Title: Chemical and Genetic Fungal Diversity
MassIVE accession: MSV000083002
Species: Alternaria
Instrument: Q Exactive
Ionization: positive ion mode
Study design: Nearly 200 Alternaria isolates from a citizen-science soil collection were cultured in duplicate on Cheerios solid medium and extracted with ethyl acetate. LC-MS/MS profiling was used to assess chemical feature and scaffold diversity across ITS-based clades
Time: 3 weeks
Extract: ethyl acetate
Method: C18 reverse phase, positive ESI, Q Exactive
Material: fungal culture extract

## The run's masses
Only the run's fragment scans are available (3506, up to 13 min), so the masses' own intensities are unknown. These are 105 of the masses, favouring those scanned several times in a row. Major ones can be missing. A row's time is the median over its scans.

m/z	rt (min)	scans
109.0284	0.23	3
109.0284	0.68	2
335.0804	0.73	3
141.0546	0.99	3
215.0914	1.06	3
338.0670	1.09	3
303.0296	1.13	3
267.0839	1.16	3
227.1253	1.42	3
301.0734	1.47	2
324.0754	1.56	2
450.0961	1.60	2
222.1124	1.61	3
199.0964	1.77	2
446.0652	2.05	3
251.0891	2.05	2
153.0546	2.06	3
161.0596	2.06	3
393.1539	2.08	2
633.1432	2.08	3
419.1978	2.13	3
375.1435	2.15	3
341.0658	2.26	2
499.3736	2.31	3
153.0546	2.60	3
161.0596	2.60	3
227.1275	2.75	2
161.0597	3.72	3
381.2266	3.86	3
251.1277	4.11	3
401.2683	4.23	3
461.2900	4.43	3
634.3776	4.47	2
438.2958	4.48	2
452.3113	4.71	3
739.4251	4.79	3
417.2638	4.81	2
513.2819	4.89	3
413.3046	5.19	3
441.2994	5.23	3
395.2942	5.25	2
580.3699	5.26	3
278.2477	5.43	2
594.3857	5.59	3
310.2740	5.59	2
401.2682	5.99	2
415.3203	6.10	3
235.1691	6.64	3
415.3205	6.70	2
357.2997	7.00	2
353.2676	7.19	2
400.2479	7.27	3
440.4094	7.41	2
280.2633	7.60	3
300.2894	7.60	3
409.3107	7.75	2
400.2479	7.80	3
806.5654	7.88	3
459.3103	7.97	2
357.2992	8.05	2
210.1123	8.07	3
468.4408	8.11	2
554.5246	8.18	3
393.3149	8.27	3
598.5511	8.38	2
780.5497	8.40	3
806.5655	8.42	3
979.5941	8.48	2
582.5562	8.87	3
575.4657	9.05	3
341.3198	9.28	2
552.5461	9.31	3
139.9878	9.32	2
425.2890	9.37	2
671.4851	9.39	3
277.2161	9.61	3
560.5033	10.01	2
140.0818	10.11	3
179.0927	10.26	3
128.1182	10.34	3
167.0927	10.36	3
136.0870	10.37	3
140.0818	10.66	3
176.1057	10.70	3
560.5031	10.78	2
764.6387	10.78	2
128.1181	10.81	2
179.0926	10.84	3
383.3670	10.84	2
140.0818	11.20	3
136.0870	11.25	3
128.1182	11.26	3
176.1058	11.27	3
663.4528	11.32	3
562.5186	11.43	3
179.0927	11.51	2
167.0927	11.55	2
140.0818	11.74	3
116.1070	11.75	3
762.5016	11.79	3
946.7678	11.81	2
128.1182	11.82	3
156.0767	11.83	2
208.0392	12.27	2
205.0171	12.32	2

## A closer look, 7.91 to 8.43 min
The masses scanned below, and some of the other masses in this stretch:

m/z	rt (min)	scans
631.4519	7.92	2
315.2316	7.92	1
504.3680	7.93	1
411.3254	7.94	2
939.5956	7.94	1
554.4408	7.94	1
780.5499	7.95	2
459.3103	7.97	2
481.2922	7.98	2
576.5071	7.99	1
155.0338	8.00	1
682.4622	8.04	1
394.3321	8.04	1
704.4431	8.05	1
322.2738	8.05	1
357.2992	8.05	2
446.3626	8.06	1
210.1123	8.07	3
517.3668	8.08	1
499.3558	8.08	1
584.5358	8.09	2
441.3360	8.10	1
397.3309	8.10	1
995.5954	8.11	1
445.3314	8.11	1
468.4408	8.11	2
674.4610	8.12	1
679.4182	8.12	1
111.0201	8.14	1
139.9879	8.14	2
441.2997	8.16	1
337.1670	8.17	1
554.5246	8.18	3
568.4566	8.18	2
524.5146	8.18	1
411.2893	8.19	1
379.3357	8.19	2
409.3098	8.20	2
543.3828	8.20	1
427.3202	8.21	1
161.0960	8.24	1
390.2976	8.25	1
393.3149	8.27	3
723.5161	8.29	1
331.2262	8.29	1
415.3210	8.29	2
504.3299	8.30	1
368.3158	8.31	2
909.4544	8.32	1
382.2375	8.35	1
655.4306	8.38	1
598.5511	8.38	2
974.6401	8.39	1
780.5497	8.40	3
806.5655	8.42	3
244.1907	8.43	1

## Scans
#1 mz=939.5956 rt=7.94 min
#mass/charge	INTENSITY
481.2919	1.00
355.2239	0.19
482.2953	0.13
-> Ion C56H84NaO10+, likely [2M+Na]+ of C28H42O5; structure open. (p = 0.76). Class: Prenol lipids. Another ion of the same compound would help confirm this.
Fragment ions: m/z 481.2919 C28H42NaO5+; m/z 355.2239 C21H32NaO3+

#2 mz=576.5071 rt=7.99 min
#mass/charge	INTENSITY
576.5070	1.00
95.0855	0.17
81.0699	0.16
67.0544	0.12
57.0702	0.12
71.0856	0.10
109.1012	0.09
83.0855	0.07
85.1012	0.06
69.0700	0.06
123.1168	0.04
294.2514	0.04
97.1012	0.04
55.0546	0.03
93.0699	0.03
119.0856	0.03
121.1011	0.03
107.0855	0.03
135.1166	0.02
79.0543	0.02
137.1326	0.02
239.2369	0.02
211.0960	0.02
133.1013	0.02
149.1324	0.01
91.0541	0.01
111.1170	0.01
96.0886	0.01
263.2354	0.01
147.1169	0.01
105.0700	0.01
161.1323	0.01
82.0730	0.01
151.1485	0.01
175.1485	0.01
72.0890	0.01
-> Fragments with one fitting formula: 161.1323 C12H17+, 151.1485 C11H19+, 149.1324 C11H17+, 147.1169 C11H15+, 137.1326 C10H17+, 135.1166 C10H15+, 133.1013 C10H13+, 123.1168 C9H15+, 119.0856 C9H11+, 111.1170 C8H15+, 109.1012 C8H13+, 107.0855 C8H11+, 105.0700 C8H9+, 97.1012 C7H13+, 95.0855 C7H11+, 93.0699 C7H9+, 91.0541 C7H7+, 85.1012 C6H13+, 83.0855 C6H11+, 81.0699 C6H9+, 79.0543 C6H7+, 71.0856 C5H11+, 69.0700 C5H9+, 67.0544 C5H7+, 57.0702 C4H9+, 55.0546 C4H7+.

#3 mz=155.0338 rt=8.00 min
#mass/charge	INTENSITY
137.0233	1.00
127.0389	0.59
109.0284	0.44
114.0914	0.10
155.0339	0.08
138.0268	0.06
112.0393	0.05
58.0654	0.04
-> Ion C7H7O4+, likely [M+H]+ of C7H6O4; structure open. (p = 0.89).
Fragment ions: m/z 155.0339 C7H7O4+ (precursor); m/z 137.0233 C7H5O3+ (loss of H2O); m/z 127.0389 C6H7O3+ (loss of CO); m/z 109.0284 C6H5O2+ (loss of CH2O2)

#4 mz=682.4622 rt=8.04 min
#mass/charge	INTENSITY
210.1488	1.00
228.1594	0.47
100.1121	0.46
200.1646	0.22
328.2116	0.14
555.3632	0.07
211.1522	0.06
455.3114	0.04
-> Level 2: Enniatin A | C36H63N3O9 | [M+H]+ | CCC(C)C1C(=O)OC(C(C)C)C(=O)N(C)C(C(C)CC)C(=O)OC(C(C)C)C(=O)N(C)C(C(C)CC)C(=O)OC(C(C)C)C(=O)N1C No standard was run, so an isomer is possible.
Fragment ions: m/z 555.3632 C29H51N2O8+; m/z 455.3114 C24H43N2O6+; m/z 328.2116 C17H30NO5+; m/z 228.1594 C12H22NO3+; m/z 210.1488 C12H20NO2+; m/z 200.1646 C11H22NO2+; m/z 100.1121 C6H14N+

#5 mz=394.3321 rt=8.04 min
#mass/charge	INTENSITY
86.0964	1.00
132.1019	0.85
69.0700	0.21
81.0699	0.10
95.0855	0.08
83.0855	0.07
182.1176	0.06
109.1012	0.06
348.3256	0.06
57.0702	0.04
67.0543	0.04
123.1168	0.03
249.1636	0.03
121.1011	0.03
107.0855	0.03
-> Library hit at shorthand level: FA 18:2 amide of leucine | C24H43NO3 | [M+H]+.
Fragment ions: m/z 348.3256 C23H42NO+ (loss of CH2O2); m/z 132.1019 C6H14NO2+; m/z 123.1168 C9H15+; m/z 109.1012 C8H13+; m/z 107.0855 C8H11+; m/z 95.0855 C7H11+; m/z 86.0964 C5H12N+; m/z 83.0855 C6H11+; m/z 81.0699 C6H9+; m/z 69.0700 C5H9+; m/z 67.0543 C5H7+; m/z 57.0702 C4H9+

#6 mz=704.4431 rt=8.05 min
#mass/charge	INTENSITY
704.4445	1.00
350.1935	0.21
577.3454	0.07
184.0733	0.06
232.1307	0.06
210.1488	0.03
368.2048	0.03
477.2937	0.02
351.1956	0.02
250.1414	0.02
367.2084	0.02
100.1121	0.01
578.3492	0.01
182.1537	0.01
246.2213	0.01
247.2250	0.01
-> Comes out with scan 4, and the two masses fit one molecule, C36H63N3O9, as [M+H]+ there and [M+Na]+ here. [M+Na]+ of C36H63N3O9. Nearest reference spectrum Enniatin A, CCC(C)C1C(=O)OC(C(C)C)C(=O)N(C)C(C(C)CC)C(=O)OC(C(C)C)C(=O)N(C)C(C(C)CC)C(=O)OC(C(C)C)C(=O)N1C; the fit is partial, so an isomer is as likely.
Fragment ions: m/z 704.4445 C36H63N3NaO9+ (precursor); m/z 577.3454 C29H50N2NaO8+; m/z 477.2937 C24H42N2NaO6+; m/z 368.2048 C17H31NNaO6+; m/z 350.1935 C17H29NNaO5+; m/z 250.1414 C12H21NNaO3+; m/z 232.1307 C12H19NNaO2+; m/z 210.1488 C12H20NO2+; m/z 182.1537 C11H20NO+; m/z 100.1121 C6H14N+

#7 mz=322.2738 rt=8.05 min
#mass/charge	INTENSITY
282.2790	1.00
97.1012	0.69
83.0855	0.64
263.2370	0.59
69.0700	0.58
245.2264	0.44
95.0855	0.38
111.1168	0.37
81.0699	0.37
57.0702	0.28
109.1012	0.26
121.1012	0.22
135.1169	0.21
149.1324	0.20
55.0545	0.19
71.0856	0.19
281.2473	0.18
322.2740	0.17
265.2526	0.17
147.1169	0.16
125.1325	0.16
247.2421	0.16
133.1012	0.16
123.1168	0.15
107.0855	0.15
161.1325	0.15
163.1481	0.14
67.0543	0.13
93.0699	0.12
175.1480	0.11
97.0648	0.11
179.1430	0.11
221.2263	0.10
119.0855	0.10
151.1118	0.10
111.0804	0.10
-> The ion is C20H36NO2+. (p = 0.97).
Fragment ions: m/z 322.2740 C20H36NO2+ (precursor); m/z 281.2473 C18H33O2+ (loss of C2H3N); m/z 265.2526 C18H33O+ (loss of C2H3NO); m/z 263.2370 C18H31O+ (loss of C2H5NO); m/z 247.2421 C18H31+ (loss of C2H5NO2); m/z 245.2264 C18H29+ (loss of C2H7NO2); m/z 221.2263 C16H29+; m/z 179.1430 C12H19O+; m/z 175.1480 C13H19+; m/z 163.1481 C12H19+; m/z 161.1325 C12H17+; m/z 151.1118 C10H15O+; m/z 149.1324 C11H17+; m/z 147.1169 C11H15+; m/z 135.1169 C10H15+; m/z 133.1012 C10H13+; m/z 125.1325 C9H17+; m/z 123.1168 C9H15+; m/z 119.0855 C9H11+; m/z 111.1168 C8H15+; m/z 111.0804 C7H11O+; m/z 109.1012 C8H13+; m/z 107.0855 C8H11+; m/z 97.1012 C7H13+; m/z 97.0648 C6H9O+; m/z 95.0855 C7H11+; m/z 93.0699 C7H9+; m/z 83.0855 C6H11+; m/z 81.0699 C6H9+; m/z 71.0856 C5H11+; m/z 69.0700 C5H9+; m/z 67.0543 C5H7+; m/z 57.0702 C4H9+; m/z 55.0545 C4H7+

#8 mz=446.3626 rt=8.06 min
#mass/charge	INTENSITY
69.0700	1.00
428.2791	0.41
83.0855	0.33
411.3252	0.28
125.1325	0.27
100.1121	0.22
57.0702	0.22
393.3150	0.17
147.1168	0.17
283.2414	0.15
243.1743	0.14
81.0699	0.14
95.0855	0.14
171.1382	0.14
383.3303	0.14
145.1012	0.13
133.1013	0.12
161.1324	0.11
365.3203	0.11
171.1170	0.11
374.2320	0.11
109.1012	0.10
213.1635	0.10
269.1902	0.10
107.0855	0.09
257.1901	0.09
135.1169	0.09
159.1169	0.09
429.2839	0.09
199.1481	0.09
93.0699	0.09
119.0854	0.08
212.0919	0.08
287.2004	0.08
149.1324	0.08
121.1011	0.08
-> The ion is C28H48NO3+. (p = 1.00).
Fragment ions: m/z 411.3252 C28H43O2+ (loss of H2O + NH3); m/z 393.3150 C28H41O+ (loss of 2 H2O + NH3); m/z 383.3303 C27H43O+ (loss of CH5NO2); m/z 365.3203 C27H41+; m/z 287.2004 C19H27O2+; m/z 283.2414 C21H31+; m/z 257.1901 C18H25O+; m/z 243.1743 C17H23O+; m/z 213.1635 C16H21+; m/z 199.1481 C15H19+; m/z 171.1382 C10H19O2+; m/z 171.1170 C13H15+; m/z 161.1324 C12H17+; m/z 159.1169 C12H15+; m/z 149.1324 C11H17+; m/z 147.1168 C11H15+; m/z 145.1012 C11H13+; m/z 135.1169 C10H15+; m/z 133.1013 C10H13+; m/z 125.1325 C9H17+; m/z 119.0854 C9H11+; m/z 109.1012 C8H13+; m/z 107.0855 C8H11+; m/z 95.0855 C7H11+; m/z 93.0699 C7H9+; m/z 83.0855 C6H11+; m/z 81.0699 C6H9+; m/z 69.0700 C5H9+; m/z 57.0702 C4H9+

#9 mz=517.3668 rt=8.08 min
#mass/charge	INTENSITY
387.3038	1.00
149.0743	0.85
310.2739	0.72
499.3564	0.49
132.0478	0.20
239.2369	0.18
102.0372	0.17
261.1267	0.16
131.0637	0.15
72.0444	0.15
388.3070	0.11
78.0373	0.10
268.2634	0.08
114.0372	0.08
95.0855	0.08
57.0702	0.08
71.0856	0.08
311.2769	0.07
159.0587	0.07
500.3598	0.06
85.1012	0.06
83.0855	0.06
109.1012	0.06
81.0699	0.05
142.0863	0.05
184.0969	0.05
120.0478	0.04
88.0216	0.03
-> Ion C27H53N2O5S+, likely [M+H]+ of C27H52N2O5S; structure open. (p = 0.98). Class: Fatty Acyls.
Fragment ions: m/z 499.3564 C27H51N2O4S+ (loss of H2O); m/z 387.3038 C21H43N2O2S+; m/z 310.2739 C19H36NO2+; m/z 268.2634 C17H34NO+; m/z 239.2369 C16H31O+; m/z 184.0969 C9H14NO3+; m/z 159.0587 C6H11N2OS+; m/z 149.0743 C5H13N2OS+; m/z 142.0863 C7H12NO2+; m/z 132.0478 C5H10NOS+; m/z 131.0637 C5H11N2S+; m/z 120.0478 C4H10NOS+; m/z 114.0372 C5H8NS+; m/z 109.1012 C8H13+; m/z 102.0372 C4H8NS+; m/z 95.0855 C7H11+; m/z 85.1012 C6H13+; m/z 83.0855 C6H11+; m/z 81.0699 C6H9+; m/z 78.0373 C2H8NS+; m/z 72.0444 C3H6NO+; m/z 71.0856 C5H11+; m/z 57.0702 C4H9+
Possible structures for C27H52N2O5S [M+H]+ (probability): 14% CCCCCCCCCCCCCCCC(=O)SCCNC(=O)CCNC(=O)C(O)C(C)(C)CO (in silico); 3% CC(C)CCCCCCCCCCCCC(=O)SCCNC(=O)CCNC(=O)C(O)C(C)(C)CO (in silico); 83% not listed

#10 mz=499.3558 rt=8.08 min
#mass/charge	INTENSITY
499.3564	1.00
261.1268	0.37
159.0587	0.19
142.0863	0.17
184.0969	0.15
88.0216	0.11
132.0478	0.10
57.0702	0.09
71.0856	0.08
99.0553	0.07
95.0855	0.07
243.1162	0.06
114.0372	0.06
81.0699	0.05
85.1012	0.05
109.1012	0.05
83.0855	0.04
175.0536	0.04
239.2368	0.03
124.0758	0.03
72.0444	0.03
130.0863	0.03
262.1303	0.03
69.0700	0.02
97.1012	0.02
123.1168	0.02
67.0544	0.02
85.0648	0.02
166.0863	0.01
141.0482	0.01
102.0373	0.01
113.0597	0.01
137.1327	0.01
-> Comes out with scan 9, and the two masses fit one molecule, C27H52N2O5S, as [M+H]+ there and [M+H-H2O]+ here. That would make the ion C27H51N2O4S+.
Fragment ions: m/z 499.3564 C27H51N2O4S+ (precursor); m/z 239.2368 C16H31O+; m/z 184.0969 C9H14NO3+; m/z 166.0863 C9H12NO2+; m/z 159.0587 C6H11N2OS+; m/z 142.0863 C7H12NO2+; m/z 132.0478 C5H10NOS+; m/z 130.0863 C6H12NO2+; m/z 124.0758 C7H10NO+; m/z 123.1168 C9H15+; m/z 114.0372 C5H8NS+; m/z 109.1012 C8H13+; m/z 99.0553 C4H7N2O+; m/z 97.1012 C7H13+; m/z 95.0855 C7H11+; m/z 88.0216 C3H6NS+; m/z 85.1012 C6H13+; m/z 85.0648 C5H9O+; m/z 83.0855 C6H11+; m/z 81.0699 C6H9+; m/z 72.0444 C3H6NO+; m/z 71.0856 C5H11+; m/z 69.0700 C5H9+; m/z 67.0544 C5H7+; m/z 57.0702 C4H9+

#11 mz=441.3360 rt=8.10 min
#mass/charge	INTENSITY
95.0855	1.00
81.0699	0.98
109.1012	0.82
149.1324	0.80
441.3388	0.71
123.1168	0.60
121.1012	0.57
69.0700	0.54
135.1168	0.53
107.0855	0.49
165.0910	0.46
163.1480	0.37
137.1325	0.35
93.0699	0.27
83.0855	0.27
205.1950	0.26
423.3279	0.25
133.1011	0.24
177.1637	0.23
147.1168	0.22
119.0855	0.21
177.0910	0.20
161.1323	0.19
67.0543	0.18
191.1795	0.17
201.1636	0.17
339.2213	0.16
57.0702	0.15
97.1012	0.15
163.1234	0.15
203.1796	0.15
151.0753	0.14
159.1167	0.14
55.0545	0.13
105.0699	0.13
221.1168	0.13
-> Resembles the [M+H]+ spectrum of Alpha-Boswellic acid (CC1(C)CCC2(C)CCC3(C)C(=CCC4C5(C)CCC(O)C(C)(C(=O)O)C5CCC43C)C2C1, m/z 457.3676); the precursor differs by -CH4. Formula C29H44O3, [M+H]+. Treat the relationship as a lead only.
Fragment ions: m/z 441.3388 C29H45O3+ (precursor); m/z 221.1168 C13H17O3+; m/z 205.1950 C15H25+; m/z 203.1796 C15H23+; m/z 201.1636 C15H21+; m/z 191.1795 C14H23+; m/z 177.1637 C13H21+; m/z 177.0910 C11H13O2+; m/z 163.1480 C12H19+; m/z 161.1323 C12H17+; m/z 159.1167 C12H15+; m/z 149.1324 C11H17+; m/z 147.1168 C11H15+; m/z 137.1325 C10H17+; m/z 135.1168 C10H15+; m/z 133.1011 C10H13+; m/z 123.1168 C9H15+; m/z 119.0855 C9H11+; m/z 109.1012 C8H13+; m/z 107.0855 C8H11+; m/z 105.0699 C8H9+; m/z 97.1012 C7H13+; m/z 95.0855 C7H11+; m/z 93.0699 C7H9+; m/z 83.0855 C6H11+; m/z 81.0699 C6H9+; m/z 69.0700 C5H9+; m/z 67.0543 C5H7+; m/z 57.0702 C4H9+; m/z 55.0545 C4H7+

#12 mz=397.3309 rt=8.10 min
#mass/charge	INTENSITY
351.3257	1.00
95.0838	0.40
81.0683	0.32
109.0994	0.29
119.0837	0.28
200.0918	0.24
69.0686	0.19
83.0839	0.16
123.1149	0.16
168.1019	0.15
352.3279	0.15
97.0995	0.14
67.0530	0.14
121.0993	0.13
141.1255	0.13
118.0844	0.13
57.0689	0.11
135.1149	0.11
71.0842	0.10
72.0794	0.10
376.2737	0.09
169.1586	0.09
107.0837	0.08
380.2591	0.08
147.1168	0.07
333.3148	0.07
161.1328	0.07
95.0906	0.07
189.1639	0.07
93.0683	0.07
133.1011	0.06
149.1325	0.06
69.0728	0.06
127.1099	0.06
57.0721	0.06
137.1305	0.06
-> Ion formula probably C24H45O4+. The call may need more than this one scan. Some main peaks are unassigned, so the spectrum may be mixed.

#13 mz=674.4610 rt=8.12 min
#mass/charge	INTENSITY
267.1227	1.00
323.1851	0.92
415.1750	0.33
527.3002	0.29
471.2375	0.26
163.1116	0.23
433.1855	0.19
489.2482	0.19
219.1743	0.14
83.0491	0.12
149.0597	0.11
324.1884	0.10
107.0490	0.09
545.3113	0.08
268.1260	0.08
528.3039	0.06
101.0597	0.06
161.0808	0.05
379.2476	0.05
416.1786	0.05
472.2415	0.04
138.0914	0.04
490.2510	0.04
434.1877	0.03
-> [M+NH4]+ of C39H60O8, probably CC(C)(C)c1cc(CCC(=O)OCC(CO)(CO)COC(=O)CCc2cc(C(C)(C)C)c(O)c(C(C)(C)C)c2)cc(C(C)(C)C)c1O. (p = 0.76).
Fragment ions: m/z 545.3113 C31H45O8+; m/z 489.2482 C27H37O8+; m/z 433.1855 C23H29O8+; m/z 379.2476 C22H35O5+; m/z 323.1851 C18H27O5+; m/z 267.1227 C14H19O5+; m/z 219.1743 C15H23O+ (piece *Cc1cc(C(C)(C)C)c(O)c(C(C)(C)C)c1); m/z 163.1116 C11H15O+; m/z 161.0808 C7H13O4+; m/z 149.0597 C9H9O2+; m/z 107.0490 C7H7O+ hydroxybenzyl; m/z 101.0597 C5H9O2+; m/z 83.0491 C5H7O+
Possible structures for C39H60O8 [M+NH4]+ (probability): 76% CC(C)(C)c1cc(CCC(=O)OCC(CO)(CO)COC(=O)CCc2cc(C(C)(C)C)c(O)c(C(C)(C)C)c2)cc(C(C)(C)C)c1O; 24% not listed

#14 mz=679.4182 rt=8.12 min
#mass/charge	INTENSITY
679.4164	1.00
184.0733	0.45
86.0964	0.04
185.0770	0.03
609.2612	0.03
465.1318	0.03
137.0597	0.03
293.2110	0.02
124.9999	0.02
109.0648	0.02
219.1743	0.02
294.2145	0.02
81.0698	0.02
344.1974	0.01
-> Comes out with scan 13, and the two masses fit one molecule, C39H60O8, as [M+NH4]+ there and [M+Na]+ here. From this scan alone: Fragments with one fitting formula: 137.0597 C8H9O2+, 86.0964 C5H12N+.

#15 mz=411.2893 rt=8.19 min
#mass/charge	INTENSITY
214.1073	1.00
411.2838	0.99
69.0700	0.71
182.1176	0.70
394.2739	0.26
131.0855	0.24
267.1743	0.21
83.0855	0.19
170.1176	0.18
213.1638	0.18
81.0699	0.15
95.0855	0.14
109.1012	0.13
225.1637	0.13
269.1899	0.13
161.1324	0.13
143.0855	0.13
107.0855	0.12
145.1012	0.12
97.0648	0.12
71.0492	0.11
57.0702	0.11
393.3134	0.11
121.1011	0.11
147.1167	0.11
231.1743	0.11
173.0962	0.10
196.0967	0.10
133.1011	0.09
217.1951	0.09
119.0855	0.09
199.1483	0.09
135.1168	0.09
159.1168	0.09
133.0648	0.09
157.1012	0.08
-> Fragments with one fitting formula: 170.1176 C9H16NO2+, 161.1324 C12H17+, 159.1168 C12H15+, 157.1012 C12H13+, 147.1167 C11H15+, 145.1012 C11H13+, 143.0855 C11H11+, 135.1168 C10H15+, 133.1011 C10H13+, 131.0855 C10H11+, 119.0855 C9H11+, 109.1012 C8H13+, 107.0855 C8H11+, 97.0648 C6H9O+, 95.0855 C7H11+, 83.0855 C6H11+, 81.0699 C6H9+, 71.0492 C4H7O+, 69.0700 C5H9+, 57.0702 C4H9+.

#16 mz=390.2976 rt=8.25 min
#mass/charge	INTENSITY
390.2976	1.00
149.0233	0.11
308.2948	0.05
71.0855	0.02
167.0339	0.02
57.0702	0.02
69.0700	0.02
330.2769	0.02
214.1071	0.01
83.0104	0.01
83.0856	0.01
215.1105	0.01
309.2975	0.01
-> Ion formula probably C22H41NNaO3+.

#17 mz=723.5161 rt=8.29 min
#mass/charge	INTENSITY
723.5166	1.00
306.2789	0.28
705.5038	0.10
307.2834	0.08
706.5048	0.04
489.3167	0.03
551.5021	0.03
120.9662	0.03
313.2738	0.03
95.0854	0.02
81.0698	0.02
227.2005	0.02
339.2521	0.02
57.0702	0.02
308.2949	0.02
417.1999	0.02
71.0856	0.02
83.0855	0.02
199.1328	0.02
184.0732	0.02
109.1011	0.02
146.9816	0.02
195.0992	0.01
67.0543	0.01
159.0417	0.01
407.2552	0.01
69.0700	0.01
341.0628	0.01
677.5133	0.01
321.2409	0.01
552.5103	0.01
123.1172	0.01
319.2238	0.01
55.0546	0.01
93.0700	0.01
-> Ion formula probably C38H76O10P+.

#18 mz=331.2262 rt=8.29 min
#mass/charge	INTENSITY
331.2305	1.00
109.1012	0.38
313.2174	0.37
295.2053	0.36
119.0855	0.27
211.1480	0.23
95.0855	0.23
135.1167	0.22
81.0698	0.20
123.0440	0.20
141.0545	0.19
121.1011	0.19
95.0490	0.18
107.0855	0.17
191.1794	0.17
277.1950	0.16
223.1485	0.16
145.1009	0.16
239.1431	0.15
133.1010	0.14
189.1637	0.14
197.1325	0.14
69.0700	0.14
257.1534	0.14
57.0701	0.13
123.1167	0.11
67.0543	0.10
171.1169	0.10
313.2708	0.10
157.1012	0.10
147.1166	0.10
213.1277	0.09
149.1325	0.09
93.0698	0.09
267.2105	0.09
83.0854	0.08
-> Neutral losses: 2 H2O to 295.2053, 3 H2O to 277.1950, CH2O2 + H2O to 267.2105. Fragments with one fitting formula: 171.1169 C13H15+, 157.1012 C12H13+, 149.1325 C11H17+, 147.1166 C11H15+, 145.1009 C11H13+, 141.0545 C7H9O3+, 135.1167 C10H15+, 133.1010 C10H13+, 123.1167 C9H15+, 123.0440 C7H7O2+, 119.0855 C9H11+, 109.1012 C8H13+, 107.0855 C8H11+, 95.0855 C7H11+, 95.0490 C6H7O+, 93.0698 C7H9+, 83.0854 C6H11+, 81.0698 C6H9+, 69.0700 C5H9+, 67.0543 C5H7+, 57.0701 C4H9+.

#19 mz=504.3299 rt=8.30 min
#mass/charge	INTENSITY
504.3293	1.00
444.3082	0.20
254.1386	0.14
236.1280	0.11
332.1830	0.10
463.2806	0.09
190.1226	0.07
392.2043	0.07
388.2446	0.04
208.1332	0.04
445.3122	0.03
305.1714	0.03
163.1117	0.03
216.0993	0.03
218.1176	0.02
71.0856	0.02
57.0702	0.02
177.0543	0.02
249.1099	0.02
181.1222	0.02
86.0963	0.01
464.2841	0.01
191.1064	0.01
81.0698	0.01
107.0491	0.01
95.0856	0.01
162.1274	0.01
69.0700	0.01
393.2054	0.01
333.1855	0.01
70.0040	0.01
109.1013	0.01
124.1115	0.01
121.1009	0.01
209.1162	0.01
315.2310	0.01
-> Ion formula probably C27H47NNaO6+. (p = 0.61).
Fragment ions: m/z 504.3293 C27H47NNaO6+ (precursor); m/z 444.3082 C25H43NNaO4+ (loss of C2H4O2); m/z 392.2043 C19H31NNaO6+; m/z 388.2446 C21H35NNaO4+; m/z 332.1830 C17H27NNaO4+; m/z 315.2310 C21H31O2+; m/z 305.1714 C16H26NaO4+; m/z 254.1386 C13H20NO4+; m/z 249.1099 C12H18NaO4+; m/z 236.1280 C13H18NO3+; m/z 218.1176 C13H16NO2+; m/z 216.0993 C11H15NNaO2+; m/z 209.1162 C12H17O3+; m/z 208.1332 C12H18NO2+; m/z 191.1064 C12H15O2+; m/z 190.1226 C12H16NO+; m/z 181.1222 C11H17O2+; m/z 177.0543 C10H9O3+; m/z 163.1117 C11H15O+; m/z 162.1274 C11H16N+; m/z 124.1115 C8H14N+; m/z 109.1013 C8H13+; m/z 107.0491 C7H7O+; m/z 95.0856 C7H11+; m/z 86.0963 C5H12N+; m/z 81.0698 C6H9+; m/z 71.0856 C5H11+; m/z 69.0700 C5H9+; m/z 57.0702 C4H9+

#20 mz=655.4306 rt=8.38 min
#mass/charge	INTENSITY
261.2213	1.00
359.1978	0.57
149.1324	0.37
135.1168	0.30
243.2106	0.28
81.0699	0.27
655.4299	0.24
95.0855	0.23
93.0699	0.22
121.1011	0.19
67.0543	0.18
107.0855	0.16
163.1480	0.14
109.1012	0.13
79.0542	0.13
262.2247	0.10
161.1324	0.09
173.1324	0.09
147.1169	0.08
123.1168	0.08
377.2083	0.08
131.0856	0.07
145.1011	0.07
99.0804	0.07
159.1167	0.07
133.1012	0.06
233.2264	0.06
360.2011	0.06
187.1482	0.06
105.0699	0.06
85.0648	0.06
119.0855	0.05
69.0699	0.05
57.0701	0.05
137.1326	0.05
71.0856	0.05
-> Fragments with one fitting formula: 173.1324 C13H17+, 163.1480 C12H19+, 161.1324 C12H17+, 159.1167 C12H15+, 149.1324 C11H17+, 147.1169 C11H15+, 145.1011 C11H13+, 135.1168 C10H15+, 133.1012 C10H13+, 131.0856 C10H11+, 123.1168 C9H15+, 119.0855 C9H11+, 109.1012 C8H13+, 107.0855 C8H11+, 105.0699 C8H9+, 99.0804 C6H11O+, 95.0855 C7H11+, 93.0699 C7H9+, 85.0648 C5H9O+, 81.0699 C6H9+, 79.0542 C6H7+, 69.0699 C5H9+, 67.0543 C5H7+, 57.0701 C4H9+.

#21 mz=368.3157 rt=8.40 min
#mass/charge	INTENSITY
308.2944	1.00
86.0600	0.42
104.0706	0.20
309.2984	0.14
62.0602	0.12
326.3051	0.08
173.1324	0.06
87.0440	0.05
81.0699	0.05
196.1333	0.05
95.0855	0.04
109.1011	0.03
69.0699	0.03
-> Tentatively the lipid FA 19:1 amide of beta-alanine (C22H41NO3, [M+H]+). (p = 0.69).
Fragment ions: m/z 326.3051 C20H40NO2+ (loss of C2H2O); m/z 308.2944 C20H38NO+ (loss of C2H4O2); m/z 196.1333 C11H18NO2+; m/z 173.1324 C13H17+; m/z 104.0706 C4H10NO2+; m/z 95.0855 C7H11+; m/z 87.0440 C4H7O2+; m/z 86.0600 C4H8NO+; m/z 81.0699 C6H9+; m/z 62.0602 C2H8NO+

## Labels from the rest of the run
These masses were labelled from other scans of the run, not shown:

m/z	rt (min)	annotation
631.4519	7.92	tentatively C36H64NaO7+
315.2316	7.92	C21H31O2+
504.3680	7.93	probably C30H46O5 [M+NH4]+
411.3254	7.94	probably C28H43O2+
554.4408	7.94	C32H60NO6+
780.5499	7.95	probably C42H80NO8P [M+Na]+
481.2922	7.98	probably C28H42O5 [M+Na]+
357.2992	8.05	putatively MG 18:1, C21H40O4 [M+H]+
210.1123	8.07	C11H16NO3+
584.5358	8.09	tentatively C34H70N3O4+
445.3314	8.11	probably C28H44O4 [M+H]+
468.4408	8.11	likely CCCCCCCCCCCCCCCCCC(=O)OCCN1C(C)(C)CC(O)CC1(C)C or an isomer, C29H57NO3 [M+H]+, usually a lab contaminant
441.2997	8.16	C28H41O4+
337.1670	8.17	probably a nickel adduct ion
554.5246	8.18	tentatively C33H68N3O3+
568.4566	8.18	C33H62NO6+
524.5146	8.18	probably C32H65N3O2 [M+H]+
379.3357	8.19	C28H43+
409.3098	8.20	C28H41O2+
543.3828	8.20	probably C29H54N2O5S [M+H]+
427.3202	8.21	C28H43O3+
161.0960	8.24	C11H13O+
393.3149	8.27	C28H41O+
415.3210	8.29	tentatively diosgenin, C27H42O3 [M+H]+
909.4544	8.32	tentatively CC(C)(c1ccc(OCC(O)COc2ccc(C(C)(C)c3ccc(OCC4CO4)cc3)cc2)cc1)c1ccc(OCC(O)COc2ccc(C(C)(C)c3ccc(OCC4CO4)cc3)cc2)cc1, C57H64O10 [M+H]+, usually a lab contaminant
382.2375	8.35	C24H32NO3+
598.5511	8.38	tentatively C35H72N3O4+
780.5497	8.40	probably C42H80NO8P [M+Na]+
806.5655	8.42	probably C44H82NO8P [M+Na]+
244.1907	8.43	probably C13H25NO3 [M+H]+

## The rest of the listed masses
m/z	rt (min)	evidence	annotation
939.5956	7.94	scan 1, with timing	probably [2M+Na]+ of the molecule that gives 481.2922 (C28H42O5)
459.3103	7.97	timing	probably [M+H]+ of the molecule that gives 481.2922 (C28H42O5)
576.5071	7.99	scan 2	unlabelled
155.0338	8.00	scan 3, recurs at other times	probably C7H6O4 [M+H]+ (perhaps background, or a peak's tail)
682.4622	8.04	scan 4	putatively Enniatin A or an isomer, C36H63N3O9 [M+H]+
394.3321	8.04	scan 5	putatively FA 18:2 amide of leucine, C24H43NO3 [M+H]+
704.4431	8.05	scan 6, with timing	probably [M+Na]+ of the molecule that gives 682.4622 (putatively Enniatin A or an isomer)
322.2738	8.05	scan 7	C20H36NO2+
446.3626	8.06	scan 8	C28H48NO3+
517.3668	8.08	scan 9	probably C27H52N2O5S [M+H]+
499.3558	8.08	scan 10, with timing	probably [M+H-H2O]+ of the molecule that gives 517.3668 (C27H52N2O5S)
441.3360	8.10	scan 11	probably C29H44O3 [M+H]+
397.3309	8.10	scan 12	tentatively C24H45O4+ (the spectrum may be mixed)
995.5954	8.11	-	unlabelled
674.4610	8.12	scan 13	likely CC(C)(C)c1cc(CCC(=O)OCC(CO)(CO)COC(=O)CCc2cc(C(C)(C)C)c(O)c(C(C)(C)C)c2)cc(C(C)(C)C)c1O, C39H60O8 [M+NH4]+, usually a lab contaminant
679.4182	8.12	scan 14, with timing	probably [M+Na]+ of the molecule that gives 674.4610 (C39H60O8), usually a lab contaminant
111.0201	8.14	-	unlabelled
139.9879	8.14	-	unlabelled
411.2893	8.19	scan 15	unlabelled
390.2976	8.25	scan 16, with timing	probably [M+Na]+ of the molecule that gives 368.3158 (tentatively FA 19:1 amide of beta-alanine)
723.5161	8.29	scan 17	tentatively C38H76O10P+
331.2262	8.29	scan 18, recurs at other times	unlabelled (perhaps background, or a peak's tail)
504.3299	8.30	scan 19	tentatively C27H47NNaO6+
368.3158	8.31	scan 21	tentatively FA 19:1 amide of beta-alanine, C22H41NO3 [M+H]+
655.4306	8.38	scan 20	unlabelled
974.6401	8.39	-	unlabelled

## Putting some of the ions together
- At 7.98 min, 3 masses probably come from one molecule, C28H42O5: 481.2922 [M+Na]+, 459.3103 [M+H]+ and 939.5956 [2M+Na]+.
- At 8.04 min, 2 masses probably come from one molecule, putatively Enniatin A or an isomer (C36H63N3O9): 682.4622 [M+H]+ and 704.4431 [M+Na]+.
- At 8.08 min, 2 masses probably come from one molecule, C27H52N2O5S: 517.3668 [M+H]+ and 499.3558 [M+H-H2O]+.
- At 8.12 min, 2 masses probably come from one molecule, likely CC(C)(C)c1cc(CCC(=O)OCC(CO)(CO)COC(=O)CCc2cc(C(C)(C)C)c(O)c(C(C)(C)C)c2)cc(C(C)(C)C)c1O (C39H60O8), usually a lab contaminant: 674.4610 [M+NH4]+ and 679.4182 [M+Na]+.
- At 8.31 min, 2 masses probably come from one molecule, tentatively FA 19:1 amide of beta-alanine (C22H41NO3): 368.3158 [M+H]+ and 390.2976 [M+Na]+.